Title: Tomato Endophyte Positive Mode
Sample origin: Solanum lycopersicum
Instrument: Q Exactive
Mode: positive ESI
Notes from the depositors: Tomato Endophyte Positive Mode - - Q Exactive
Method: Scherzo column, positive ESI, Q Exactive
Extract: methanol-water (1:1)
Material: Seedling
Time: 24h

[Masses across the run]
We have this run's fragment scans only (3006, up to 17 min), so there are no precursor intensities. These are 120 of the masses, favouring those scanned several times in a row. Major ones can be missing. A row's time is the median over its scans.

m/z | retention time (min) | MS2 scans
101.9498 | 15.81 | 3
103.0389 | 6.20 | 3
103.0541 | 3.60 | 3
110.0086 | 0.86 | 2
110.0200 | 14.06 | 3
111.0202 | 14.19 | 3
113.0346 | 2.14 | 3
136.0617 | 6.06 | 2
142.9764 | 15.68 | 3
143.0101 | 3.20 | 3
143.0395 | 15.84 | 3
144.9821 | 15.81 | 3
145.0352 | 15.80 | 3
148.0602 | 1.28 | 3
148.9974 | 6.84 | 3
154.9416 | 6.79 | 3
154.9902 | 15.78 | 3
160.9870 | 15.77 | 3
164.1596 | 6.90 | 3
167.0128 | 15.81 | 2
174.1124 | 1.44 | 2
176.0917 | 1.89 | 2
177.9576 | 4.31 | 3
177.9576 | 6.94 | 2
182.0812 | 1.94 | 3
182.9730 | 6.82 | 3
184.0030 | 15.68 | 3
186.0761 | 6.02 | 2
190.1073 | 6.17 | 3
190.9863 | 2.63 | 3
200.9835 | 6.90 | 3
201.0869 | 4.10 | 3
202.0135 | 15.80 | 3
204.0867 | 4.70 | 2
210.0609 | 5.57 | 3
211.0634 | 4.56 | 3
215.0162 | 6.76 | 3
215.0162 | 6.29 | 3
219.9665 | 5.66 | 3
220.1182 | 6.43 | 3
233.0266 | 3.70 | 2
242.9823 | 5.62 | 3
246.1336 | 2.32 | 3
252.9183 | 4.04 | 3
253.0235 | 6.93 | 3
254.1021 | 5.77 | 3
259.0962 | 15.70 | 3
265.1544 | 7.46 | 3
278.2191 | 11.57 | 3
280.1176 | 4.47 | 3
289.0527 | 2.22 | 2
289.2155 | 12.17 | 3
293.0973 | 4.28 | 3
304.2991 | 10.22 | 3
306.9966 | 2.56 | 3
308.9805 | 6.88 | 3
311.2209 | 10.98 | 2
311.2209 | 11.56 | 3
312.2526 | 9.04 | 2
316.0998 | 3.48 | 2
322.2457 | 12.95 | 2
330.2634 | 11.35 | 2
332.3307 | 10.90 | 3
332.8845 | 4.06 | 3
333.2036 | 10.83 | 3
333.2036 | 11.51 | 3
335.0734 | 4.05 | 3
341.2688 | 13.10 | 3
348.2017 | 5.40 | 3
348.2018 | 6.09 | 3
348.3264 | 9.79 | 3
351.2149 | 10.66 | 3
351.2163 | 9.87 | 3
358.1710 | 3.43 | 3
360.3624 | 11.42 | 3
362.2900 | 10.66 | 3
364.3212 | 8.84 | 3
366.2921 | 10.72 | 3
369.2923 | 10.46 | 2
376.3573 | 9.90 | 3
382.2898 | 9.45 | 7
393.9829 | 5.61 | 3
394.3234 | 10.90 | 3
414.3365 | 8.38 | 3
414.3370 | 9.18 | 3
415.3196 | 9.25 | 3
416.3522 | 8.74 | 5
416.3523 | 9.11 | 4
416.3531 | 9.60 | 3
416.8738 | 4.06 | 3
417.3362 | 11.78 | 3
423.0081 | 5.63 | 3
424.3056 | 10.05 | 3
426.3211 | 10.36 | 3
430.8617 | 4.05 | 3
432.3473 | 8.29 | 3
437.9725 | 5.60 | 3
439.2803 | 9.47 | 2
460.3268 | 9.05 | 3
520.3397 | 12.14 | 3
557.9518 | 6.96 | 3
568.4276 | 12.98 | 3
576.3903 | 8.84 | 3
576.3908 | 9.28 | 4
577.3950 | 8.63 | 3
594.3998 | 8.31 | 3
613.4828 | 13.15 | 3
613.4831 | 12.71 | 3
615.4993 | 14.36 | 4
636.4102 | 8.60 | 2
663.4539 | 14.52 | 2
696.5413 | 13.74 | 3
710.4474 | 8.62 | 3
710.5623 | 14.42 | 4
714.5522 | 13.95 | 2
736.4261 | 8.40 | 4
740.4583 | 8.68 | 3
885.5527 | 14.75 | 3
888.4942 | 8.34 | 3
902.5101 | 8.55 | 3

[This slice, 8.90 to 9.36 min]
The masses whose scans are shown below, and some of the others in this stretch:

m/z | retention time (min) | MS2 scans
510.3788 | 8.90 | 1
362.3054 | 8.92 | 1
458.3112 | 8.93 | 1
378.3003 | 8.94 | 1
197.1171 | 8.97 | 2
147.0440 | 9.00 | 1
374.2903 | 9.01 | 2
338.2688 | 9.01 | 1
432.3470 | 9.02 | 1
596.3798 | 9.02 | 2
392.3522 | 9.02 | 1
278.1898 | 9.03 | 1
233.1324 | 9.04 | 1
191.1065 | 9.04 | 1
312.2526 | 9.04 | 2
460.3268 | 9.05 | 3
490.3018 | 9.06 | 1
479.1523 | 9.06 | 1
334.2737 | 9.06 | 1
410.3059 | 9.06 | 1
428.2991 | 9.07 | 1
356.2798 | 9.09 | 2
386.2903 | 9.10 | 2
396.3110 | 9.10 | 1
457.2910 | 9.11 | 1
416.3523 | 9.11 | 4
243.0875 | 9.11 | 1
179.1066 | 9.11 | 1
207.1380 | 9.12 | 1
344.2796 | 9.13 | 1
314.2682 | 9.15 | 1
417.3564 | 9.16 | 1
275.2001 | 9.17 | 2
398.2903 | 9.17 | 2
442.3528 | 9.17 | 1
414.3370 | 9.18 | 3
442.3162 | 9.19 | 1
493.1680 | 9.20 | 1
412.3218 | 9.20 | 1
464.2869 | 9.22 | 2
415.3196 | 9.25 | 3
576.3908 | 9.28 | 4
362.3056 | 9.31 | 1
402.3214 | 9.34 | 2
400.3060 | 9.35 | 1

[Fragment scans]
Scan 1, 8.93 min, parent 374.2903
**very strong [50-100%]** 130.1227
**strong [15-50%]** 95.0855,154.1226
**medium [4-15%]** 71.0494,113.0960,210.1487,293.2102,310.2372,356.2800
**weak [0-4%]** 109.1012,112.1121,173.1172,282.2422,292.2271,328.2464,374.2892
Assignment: C20H40NO5+; most likely C20H39NO5 as [M+H]+. No structure assigned. Estimated probability 0.91.
Annotated peaks:
374.2892 = C20H40NO5+ (precursor)
356.2800 = C20H38NO4+ loss of H2O
310.2372 = C18H32NO3+
293.2102 = C18H29O3+
154.1226 = C9H16NO+
130.1227 = C7H16NO+
113.0960 = C7H13O+
95.0855 = C7H11+
71.0494 = C4H7O+

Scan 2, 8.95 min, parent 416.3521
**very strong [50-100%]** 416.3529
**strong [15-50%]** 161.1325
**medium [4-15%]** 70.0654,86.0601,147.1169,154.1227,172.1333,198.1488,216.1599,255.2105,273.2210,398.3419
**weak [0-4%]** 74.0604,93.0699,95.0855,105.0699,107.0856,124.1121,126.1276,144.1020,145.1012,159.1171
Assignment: Formula C27H45NO2, ion [M+H]+. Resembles Tomatidine (CC1CCC2(NC1)OC1CC3C4CCC5CC(O)CCC5(C)C4CCC3(C)C1C2C) but not peak for peak; possibly an isomer.
Annotated peaks:
416.3529 = C27H46NO2+ (precursor)
398.3419 = C27H44NO+ loss of H2O
273.2210 = C19H29O+
255.2105 = C19H27+
161.1325 = C12H17+
159.1171 = C12H15+
147.1169 = C11H15+
145.1012 = C11H13+
126.1276 = C8H16N+
124.1121 = C8H14N+
107.0856 = C8H11+
105.0699 = C8H9+
95.0855 = C7H11+
93.0699 = C7H9+
70.0654 = C4H8N+

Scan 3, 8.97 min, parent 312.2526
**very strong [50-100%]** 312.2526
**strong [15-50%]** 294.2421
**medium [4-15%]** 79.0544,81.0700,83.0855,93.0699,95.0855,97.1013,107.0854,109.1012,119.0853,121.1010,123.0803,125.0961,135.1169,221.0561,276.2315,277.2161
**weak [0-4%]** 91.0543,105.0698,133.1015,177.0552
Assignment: The ion is C18H34NO3+. Estimated probability 0.91.
Annotated peaks:
312.2526 = C18H34NO3+ (precursor)
294.2421 = C18H32NO2+ loss of H2O
277.2161 = C18H29O2+ loss of H2O + NH3
276.2315 = C18H30NO+ loss of 2 H2O
135.1169 = C10H15+
133.1015 = C10H13+
125.0961 = C8H13O+
123.0803 = C8H11O+
121.1010 = C9H13+
119.0853 = C9H11+
109.1012 = C8H13+
107.0854 = C8H11+
105.0698 = C8H9+
97.1013 = C7H13+
95.0855 = C7H11+
93.0699 = C7H9+
91.0543 = C7H7+
83.0855 = C6H11+
81.0700 = C6H9+
79.0544 = C6H7+

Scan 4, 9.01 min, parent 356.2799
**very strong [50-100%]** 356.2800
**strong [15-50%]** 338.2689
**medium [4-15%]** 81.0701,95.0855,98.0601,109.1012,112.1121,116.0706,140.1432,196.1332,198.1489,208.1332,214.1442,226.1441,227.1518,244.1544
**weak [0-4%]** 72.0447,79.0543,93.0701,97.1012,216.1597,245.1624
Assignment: C20H38NO4+; most likely C20H37NO4 as [M+H]+. No structure assigned. Estimated probability 0.71.
Annotated peaks:
356.2800 = C20H38NO4+ (precursor)
338.2689 = C20H36NO3+ loss of H2O
244.1544 = C12H22NO4+
226.1441 = C12H20NO3+
216.1597 = C11H22NO3+
214.1442 = C11H20NO3+
198.1489 = C11H20NO2+
196.1332 = C11H18NO2+
140.1432 = C9H18N+
116.0706 = C5H10NO2+
112.1121 = C7H14N+
109.1012 = C8H13+
98.0601 = C5H8NO+
97.1012 = C7H13+
95.0855 = C7H11+
93.0701 = C7H9+
81.0701 = C6H9+
79.0543 = C6H7+
72.0447 = C3H6NO+

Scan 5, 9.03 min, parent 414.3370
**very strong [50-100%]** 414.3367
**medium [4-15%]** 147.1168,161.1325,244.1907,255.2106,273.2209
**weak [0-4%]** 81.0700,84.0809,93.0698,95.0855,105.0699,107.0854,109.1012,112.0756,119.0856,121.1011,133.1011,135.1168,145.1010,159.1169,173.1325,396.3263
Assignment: The ion is C27H44NO2+. Estimated probability 1.00.
Annotated peaks:
414.3367 = C27H44NO2+ (precursor)
396.3263 = C27H42NO+ loss of H2O
273.2209 = C19H29O+
255.2106 = C19H27+
173.1325 = C13H17+
161.1325 = C12H17+
159.1169 = C12H15+
147.1168 = C11H15+
145.1010 = C11H13+
135.1168 = C10H15+
133.1011 = C10H13+
121.1011 = C9H13+
119.0856 = C9H11+
112.0756 = C6H10NO+
109.1012 = C8H13+
107.0854 = C8H11+
105.0699 = C8H9+
95.0855 = C7H11+
93.0698 = C7H9+
84.0809 = C5H10N+
81.0700 = C6H9+

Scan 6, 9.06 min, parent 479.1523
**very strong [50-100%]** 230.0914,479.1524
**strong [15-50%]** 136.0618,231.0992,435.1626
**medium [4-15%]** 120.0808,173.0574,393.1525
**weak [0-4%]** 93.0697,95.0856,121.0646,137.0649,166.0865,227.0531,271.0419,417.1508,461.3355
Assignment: Neutral losses: CO2 to 435.1626, C3H2O3 to 393.1525. Small ions: 136.0618 C5H6N5+, 121.0646 C8H9O+, 120.0808 C8H10N+. Commonly read as 136.0618 (protonated adenine), though other structures fit. Formula candidates: C19H23N6O9+ 0.14. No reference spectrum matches.

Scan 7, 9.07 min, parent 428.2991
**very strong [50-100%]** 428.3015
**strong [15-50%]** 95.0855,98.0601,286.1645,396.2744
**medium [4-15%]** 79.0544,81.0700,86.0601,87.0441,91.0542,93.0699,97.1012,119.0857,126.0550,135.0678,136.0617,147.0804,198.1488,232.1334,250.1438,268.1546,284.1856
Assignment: Neutral losses: CH4O to 396.2744. Small ions: 136.0617 C5H6N5+, 126.0550 C6H8NO2+, 119.0857 C9H11+, 98.0601 C5H8NO+, 97.1012 C7H13+, 95.0855 C7H11+, 93.0699 C7H9+, 91.0542 C7H7+, 87.0441 C4H7O2+, 86.0601 C4H8NO+, 81.0700 C6H9+, 79.0544 C6H7+. Commonly read as 91.0542 (benzyl or tropylium), though other structures fit. Formula candidates: C23H42NO6+ 0.29. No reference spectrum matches.

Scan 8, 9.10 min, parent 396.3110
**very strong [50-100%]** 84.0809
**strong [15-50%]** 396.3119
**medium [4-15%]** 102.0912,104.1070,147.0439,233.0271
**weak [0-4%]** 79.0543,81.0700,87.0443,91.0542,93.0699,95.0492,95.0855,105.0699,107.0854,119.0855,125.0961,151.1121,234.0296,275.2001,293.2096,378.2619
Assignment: Formula candidates: C23H42NO4+ 0.66. If C23H42NO4+: fragment formulas: 147.0439 C9H7O2+, 104.1070 C5H14NO+, 102.0912 C5H12NO+, 84.0809 C5H10N+. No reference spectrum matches.

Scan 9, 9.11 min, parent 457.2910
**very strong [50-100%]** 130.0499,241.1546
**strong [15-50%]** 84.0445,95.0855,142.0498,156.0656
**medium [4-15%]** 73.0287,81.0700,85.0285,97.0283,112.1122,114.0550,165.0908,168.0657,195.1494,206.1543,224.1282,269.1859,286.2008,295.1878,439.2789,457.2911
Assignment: Small ions: 168.0657 C8H10NO3+, 156.0656 C7H10NO3+, 142.0498 C6H8NO3+, 130.0499 C5H8NO3+, 114.0550 C5H8NO2+, 112.1122 C7H14N+, 97.0283 C5H5O2+, 95.0855 C7H11+, 85.0285 C4H5O2+, 84.0445 C4H6NO+, 81.0700 C6H9+, 73.0287 C3H5O2+. Commonly read as 84.0445 (glutamate or glutamine fragment), though other structures fit. Formula: undetermined. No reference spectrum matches.

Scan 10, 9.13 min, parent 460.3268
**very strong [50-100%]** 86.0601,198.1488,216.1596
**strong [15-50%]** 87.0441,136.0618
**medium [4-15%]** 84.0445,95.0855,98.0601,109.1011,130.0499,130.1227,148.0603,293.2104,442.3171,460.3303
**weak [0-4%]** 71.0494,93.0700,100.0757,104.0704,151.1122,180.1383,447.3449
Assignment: Ion formula probably C24H46NO7+. Estimated probability 0.89.
Annotated peaks:
460.3303 = C24H46NO7+ (precursor)
442.3171 = C24H44NO6+ loss of H2O
216.1596 = C11H22NO3+
198.1488 = C11H20NO2+
148.0603 = C5H10NO4+
130.1227 = C7H16NO+
130.0499 = C5H8NO3+
109.1011 = C8H13+
98.0601 = C5H8NO+
95.0855 = C7H11+
87.0441 = C4H7O2+
86.0601 = C4H8NO+
84.0445 = C4H6NO+

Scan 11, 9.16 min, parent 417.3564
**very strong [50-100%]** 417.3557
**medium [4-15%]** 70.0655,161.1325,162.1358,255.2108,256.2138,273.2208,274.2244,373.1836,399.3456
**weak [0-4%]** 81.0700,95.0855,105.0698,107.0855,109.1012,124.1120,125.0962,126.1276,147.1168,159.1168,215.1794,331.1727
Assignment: Tentatively Tomatidine, CC1CCC2(NC1)OC1CC3C4CCC5CC(O)CCC5(C)C4CCC3(C)C1C2C (C27H45NO2, [M+H]+). The selected precursor is its M+1 isotope peak. Estimated probability 0.65.

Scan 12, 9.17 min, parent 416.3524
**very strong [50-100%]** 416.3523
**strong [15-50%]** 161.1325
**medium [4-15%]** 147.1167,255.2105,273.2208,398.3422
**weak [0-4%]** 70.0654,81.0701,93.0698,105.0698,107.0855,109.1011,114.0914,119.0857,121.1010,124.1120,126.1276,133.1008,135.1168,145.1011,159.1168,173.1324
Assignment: [M+H]+, C27H45NO2, CC1CCC2(NC1)OC1CC3C4CCC5CC(O)CCC5(C)C4CCC3(C)C1C2C, Tomatidine [level 2] No standard was run, so an isomer is possible.
Annotated peaks:
416.3523 = C27H46NO2+ (precursor)
398.3422 = C27H44NO+ loss of H2O
273.2208 = C19H29O+
255.2105 = C19H27+
173.1324 = C13H17+
161.1325 = C12H17+
159.1168 = C12H15+
147.1167 = C11H15+
145.1011 = C11H13+
135.1168 = C10H15+
133.1008 = C10H13+
126.1276 = C8H16N+
124.1120 = C8H14N+
121.1010 = C9H13+
119.0857 = C9H11+
114.0914 = C6H12NO+
109.1011 = C8H13+
107.0855 = C8H11+
105.0698 = C8H9+
93.0698 = C7H9+
81.0701 = C6H9+
70.0654 = C4H8N+

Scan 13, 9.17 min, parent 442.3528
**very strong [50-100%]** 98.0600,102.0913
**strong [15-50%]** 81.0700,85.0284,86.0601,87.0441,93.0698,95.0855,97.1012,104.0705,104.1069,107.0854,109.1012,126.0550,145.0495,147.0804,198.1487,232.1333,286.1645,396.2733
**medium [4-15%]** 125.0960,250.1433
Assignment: Ion formula probably C25H48NO5+. This scan alone may not settle the call. Estimated probability 0.86.
Annotated peaks:
286.1645 = C14H24NO5+
232.1333 = C14H18NO2+
198.1487 = C11H20NO2+
147.0804 = C10H11O+
145.0495 = C6H9O4+
126.0550 = C6H8NO2+
125.0960 = C8H13O+
109.1012 = C8H13+
107.0854 = C8H11+
104.1069 = C5H14NO+
104.0705 = C4H10NO2+
102.0913 = C5H12NO+
98.0600 = C5H8NO+
97.1012 = C7H13+
95.0855 = C7H11+
93.0698 = C7H9+
87.0441 = C4H7O2+
86.0601 = C4H8NO+
85.0284 = C4H5O2+
81.0700 = C6H9+

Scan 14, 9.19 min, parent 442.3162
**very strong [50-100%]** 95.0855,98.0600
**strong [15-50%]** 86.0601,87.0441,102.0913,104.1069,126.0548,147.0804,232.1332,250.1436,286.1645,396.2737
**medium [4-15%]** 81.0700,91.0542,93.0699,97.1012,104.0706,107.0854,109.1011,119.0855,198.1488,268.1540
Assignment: C24H44NO6+; most likely C24H43NO6 as [M+H]+. No structure assigned. This scan alone may not settle the call. Estimated probability 0.71.
Annotated peaks:
396.2737 = C22H38NO5+ loss of C2H6O
286.1645 = C14H24NO5+
268.1540 = C14H22NO4+
232.1332 = C14H18NO2+
198.1488 = C11H20NO2+
147.0804 = C10H11O+
126.0548 = C6H8NO2+
119.0855 = C9H11+
109.1011 = C8H13+
107.0854 = C8H11+
104.1069 = C5H14NO+
104.0706 = C4H10NO2+
102.0913 = C5H12NO+
98.0600 = C5H8NO+
97.1012 = C7H13+
95.0855 = C7H11+
93.0699 = C7H9+
91.0542 = C7H7+
87.0441 = C4H7O2+
86.0601 = C4H8NO+
81.0700 = C6H9+

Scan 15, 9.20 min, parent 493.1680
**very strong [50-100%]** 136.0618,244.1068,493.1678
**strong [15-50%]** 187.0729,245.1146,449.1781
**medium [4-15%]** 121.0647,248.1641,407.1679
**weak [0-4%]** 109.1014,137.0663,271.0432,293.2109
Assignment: C22H30NaO11+; most likely C22H30O11 as [M+Na]+. No structure assigned. Estimated probability 0.70.
Annotated peaks:
493.1678 = C22H30NaO11+ (precursor)
449.1781 = C21H30NaO9+ loss of CO2
407.1679 = C19H28NaO8+ loss of C3H2O3
245.1146 = C13H18NaO3+
244.1068 = C13H17NaO3+•
187.0729 = C10H12NaO2+
121.0647 = C8H9O+

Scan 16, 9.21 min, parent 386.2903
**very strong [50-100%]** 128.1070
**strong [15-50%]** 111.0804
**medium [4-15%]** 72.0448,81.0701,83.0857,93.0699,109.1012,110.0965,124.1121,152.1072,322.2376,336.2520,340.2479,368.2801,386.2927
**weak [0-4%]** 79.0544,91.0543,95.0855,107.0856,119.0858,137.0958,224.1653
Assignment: C21H40NO5+; most likely C21H39NO5 as [M+H]+. No structure assigned. Estimated probability 0.89.
Annotated peaks:
386.2927 = C21H40NO5+ (precursor)
368.2801 = C21H38NO4+ loss of H2O
340.2479 = C19H34NO4+ loss of C2H6O
336.2520 = C20H34NO3+
322.2376 = C19H32NO3+
152.1072 = C9H14NO+
128.1070 = C7H14NO+
124.1121 = C8H14N+
111.0804 = C7H11O+
110.0965 = C7H12N+
109.1012 = C8H13+
93.0699 = C7H9+
83.0857 = C6H11+
81.0701 = C6H9+
72.0448 = C3H6NO+

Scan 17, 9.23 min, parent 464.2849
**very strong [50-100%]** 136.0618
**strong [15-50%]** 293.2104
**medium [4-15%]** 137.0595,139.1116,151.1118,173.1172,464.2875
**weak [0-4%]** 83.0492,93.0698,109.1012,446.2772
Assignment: C23H38N5O5+; most likely C23H37N5O5 as [M+H]+. No structure assigned. Estimated probability 0.71.
Annotated peaks:
464.2875 = C23H38N5O5+ (precursor)
293.2104 = C18H29O3+
173.1172 = C9H17O3+
151.1118 = C10H15O+
139.1116 = C9H15O+
137.0595 = C8H9O2+
136.0618 = C5H6N5+

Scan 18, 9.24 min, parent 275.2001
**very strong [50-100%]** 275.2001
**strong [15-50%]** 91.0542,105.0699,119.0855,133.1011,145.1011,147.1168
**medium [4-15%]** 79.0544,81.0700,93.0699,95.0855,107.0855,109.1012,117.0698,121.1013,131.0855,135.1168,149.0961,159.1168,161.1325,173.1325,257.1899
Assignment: The ion is C18H27O2+. Estimated probability 1.00.
Annotated peaks:
275.2001 = C18H27O2+ (precursor)
257.1899 = C18H25O+ loss of H2O
173.1325 = C13H17+
161.1325 = C12H17+
159.1168 = C12H15+
149.0961 = C10H13O+
147.1168 = C11H15+
145.1011 = C11H13+
135.1168 = C10H15+
133.1011 = C10H13+
131.0855 = C10H11+
121.1013 = C9H13+
119.0855 = C9H11+
117.0698 = C9H9+
109.1012 = C8H13+
107.0855 = C8H11+
105.0699 = C8H9+
95.0855 = C7H11+
93.0699 = C7H9+
91.0542 = C7H7+
81.0700 = C6H9+
79.0544 = C6H7+

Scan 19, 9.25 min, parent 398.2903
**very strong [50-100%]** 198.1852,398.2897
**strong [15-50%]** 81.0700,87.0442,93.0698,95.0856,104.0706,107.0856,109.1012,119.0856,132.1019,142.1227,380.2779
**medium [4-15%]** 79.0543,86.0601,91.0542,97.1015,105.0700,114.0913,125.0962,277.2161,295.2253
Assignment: Ion formula probably C22H40NO5+. Estimated probability 0.53.
Annotated peaks:
398.2897 = C22H40NO5+ (precursor)
380.2779 = C22H38NO4+ loss of H2O
277.2161 = C18H29O2+
198.1852 = C12H24NO+
142.1227 = C8H16NO+
132.1019 = C6H14NO2+
125.0962 = C8H13O+
119.0856 = C9H11+
114.0913 = C6H12NO+
109.1012 = C8H13+
107.0856 = C8H11+
105.0700 = C8H9+
104.0706 = C4H10NO2+
97.1015 = C7H13+
95.0856 = C7H11+
93.0698 = C7H9+
91.0542 = C7H7+
87.0442 = C4H7O2+
86.0601 = C4H8NO+
81.0700 = C6H9+
79.0543 = C6H7+

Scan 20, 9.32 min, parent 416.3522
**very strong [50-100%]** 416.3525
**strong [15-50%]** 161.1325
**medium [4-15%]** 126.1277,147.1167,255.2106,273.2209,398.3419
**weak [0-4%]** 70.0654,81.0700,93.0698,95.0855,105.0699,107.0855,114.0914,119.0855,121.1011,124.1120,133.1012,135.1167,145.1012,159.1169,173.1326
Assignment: Neutral formula C27H45NO2 ([M+H]+); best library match Tomatidine, SMILES CC1CCC2(NC1)OC1CC3C4CCC5CC(O)CCC5(C)C4CCC3(C)C1C2C.
Annotated peaks:
416.3525 = C27H46NO2+ (precursor)
398.3419 = C27H44NO+ loss of H2O
273.2209 = C19H29O+
255.2106 = C19H27+
173.1326 = C13H17+
161.1325 = C12H17+
159.1169 = C12H15+
147.1167 = C11H15+
145.1012 = C11H13+
135.1167 = C10H15+
133.1012 = C10H13+
126.1277 = C8H16N+
124.1120 = C8H14N+
121.1011 = C9H13+
119.0855 = C9H11+
114.0914 = C6H12NO+
107.0855 = C8H11+
105.0699 = C8H9+
95.0855 = C7H11+
93.0698 = C7H9+
81.0700 = C6H9+
70.0654 = C4H8N+

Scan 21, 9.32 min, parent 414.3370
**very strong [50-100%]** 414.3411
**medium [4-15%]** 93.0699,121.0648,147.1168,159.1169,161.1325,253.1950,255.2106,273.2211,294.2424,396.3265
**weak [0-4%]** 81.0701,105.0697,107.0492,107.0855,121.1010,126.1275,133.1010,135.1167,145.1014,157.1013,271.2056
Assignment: Tentative: Solasodine (C27H43NO2, [M+H]+), CC1CCC2(NC1)OC1CC3C4CC=C5CC(O)CCC5(C)C4CCC3(C)C1C2C, or a close isomer.
Annotated peaks:
414.3411 = C27H44NO2+ (precursor)
396.3265 = C27H42NO+ loss of H2O
271.2056 = C19H27O+
253.1950 = C19H25+
161.1325 = C12H17+
159.1169 = C12H15+
157.1013 = C12H13+
147.1168 = C11H15+
145.1014 = C11H13+
135.1167 = C10H15+
133.1010 = C10H13+
126.1275 = C8H16N+
121.1010 = C9H13+
107.0855 = C8H11+
105.0697 = C8H9+
93.0699 = C7H9+
81.0701 = C6H9+

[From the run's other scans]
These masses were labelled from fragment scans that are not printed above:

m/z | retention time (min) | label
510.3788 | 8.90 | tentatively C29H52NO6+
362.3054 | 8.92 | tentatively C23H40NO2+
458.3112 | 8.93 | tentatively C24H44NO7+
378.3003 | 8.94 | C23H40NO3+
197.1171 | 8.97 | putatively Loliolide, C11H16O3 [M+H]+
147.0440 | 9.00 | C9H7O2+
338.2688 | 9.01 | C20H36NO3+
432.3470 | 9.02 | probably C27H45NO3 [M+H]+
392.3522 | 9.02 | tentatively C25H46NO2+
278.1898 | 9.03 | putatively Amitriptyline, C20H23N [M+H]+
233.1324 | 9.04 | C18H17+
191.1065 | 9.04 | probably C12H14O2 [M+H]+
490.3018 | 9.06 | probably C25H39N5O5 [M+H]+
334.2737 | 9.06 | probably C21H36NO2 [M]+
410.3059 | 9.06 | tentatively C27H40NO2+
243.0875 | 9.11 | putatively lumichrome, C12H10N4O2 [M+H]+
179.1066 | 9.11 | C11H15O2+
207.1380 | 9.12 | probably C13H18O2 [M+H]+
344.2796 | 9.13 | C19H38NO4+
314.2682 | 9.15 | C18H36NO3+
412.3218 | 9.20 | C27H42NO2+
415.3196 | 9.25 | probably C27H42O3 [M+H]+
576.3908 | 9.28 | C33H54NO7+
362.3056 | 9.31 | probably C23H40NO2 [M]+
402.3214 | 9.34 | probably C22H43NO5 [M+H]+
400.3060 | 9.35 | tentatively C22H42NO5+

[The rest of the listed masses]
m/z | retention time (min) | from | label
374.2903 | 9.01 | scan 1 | probably C20H39NO5 [M+H]+
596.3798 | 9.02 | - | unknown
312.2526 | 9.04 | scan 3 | C18H34NO3+
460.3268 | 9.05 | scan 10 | tentatively C24H46NO7+
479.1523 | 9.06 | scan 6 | unknown
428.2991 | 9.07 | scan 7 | unknown
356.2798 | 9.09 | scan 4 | probably C20H37NO4 [M+H]+
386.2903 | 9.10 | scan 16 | probably C21H39NO5 [M+H]+
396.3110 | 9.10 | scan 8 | unknown
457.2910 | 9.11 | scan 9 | unknown
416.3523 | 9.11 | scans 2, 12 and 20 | putatively Tomatidine, C27H45NO2 [M+H]+
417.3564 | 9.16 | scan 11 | perhaps an isotope peak of C27H46NO2+
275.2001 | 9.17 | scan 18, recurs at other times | C18H27O2+ (perhaps background, or a peak's tail)
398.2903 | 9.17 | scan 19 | tentatively C22H40NO5+
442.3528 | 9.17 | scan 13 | tentatively C25H48NO5+
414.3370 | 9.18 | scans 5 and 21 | tentatively Solasodine or an isomer, C27H43NO2 [M+H]+
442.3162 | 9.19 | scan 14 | probably C24H43NO6 [M+H]+
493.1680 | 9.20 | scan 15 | probably C22H30O11 [M+Na]+
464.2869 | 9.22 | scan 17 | probably C23H37N5O5 [M+H]+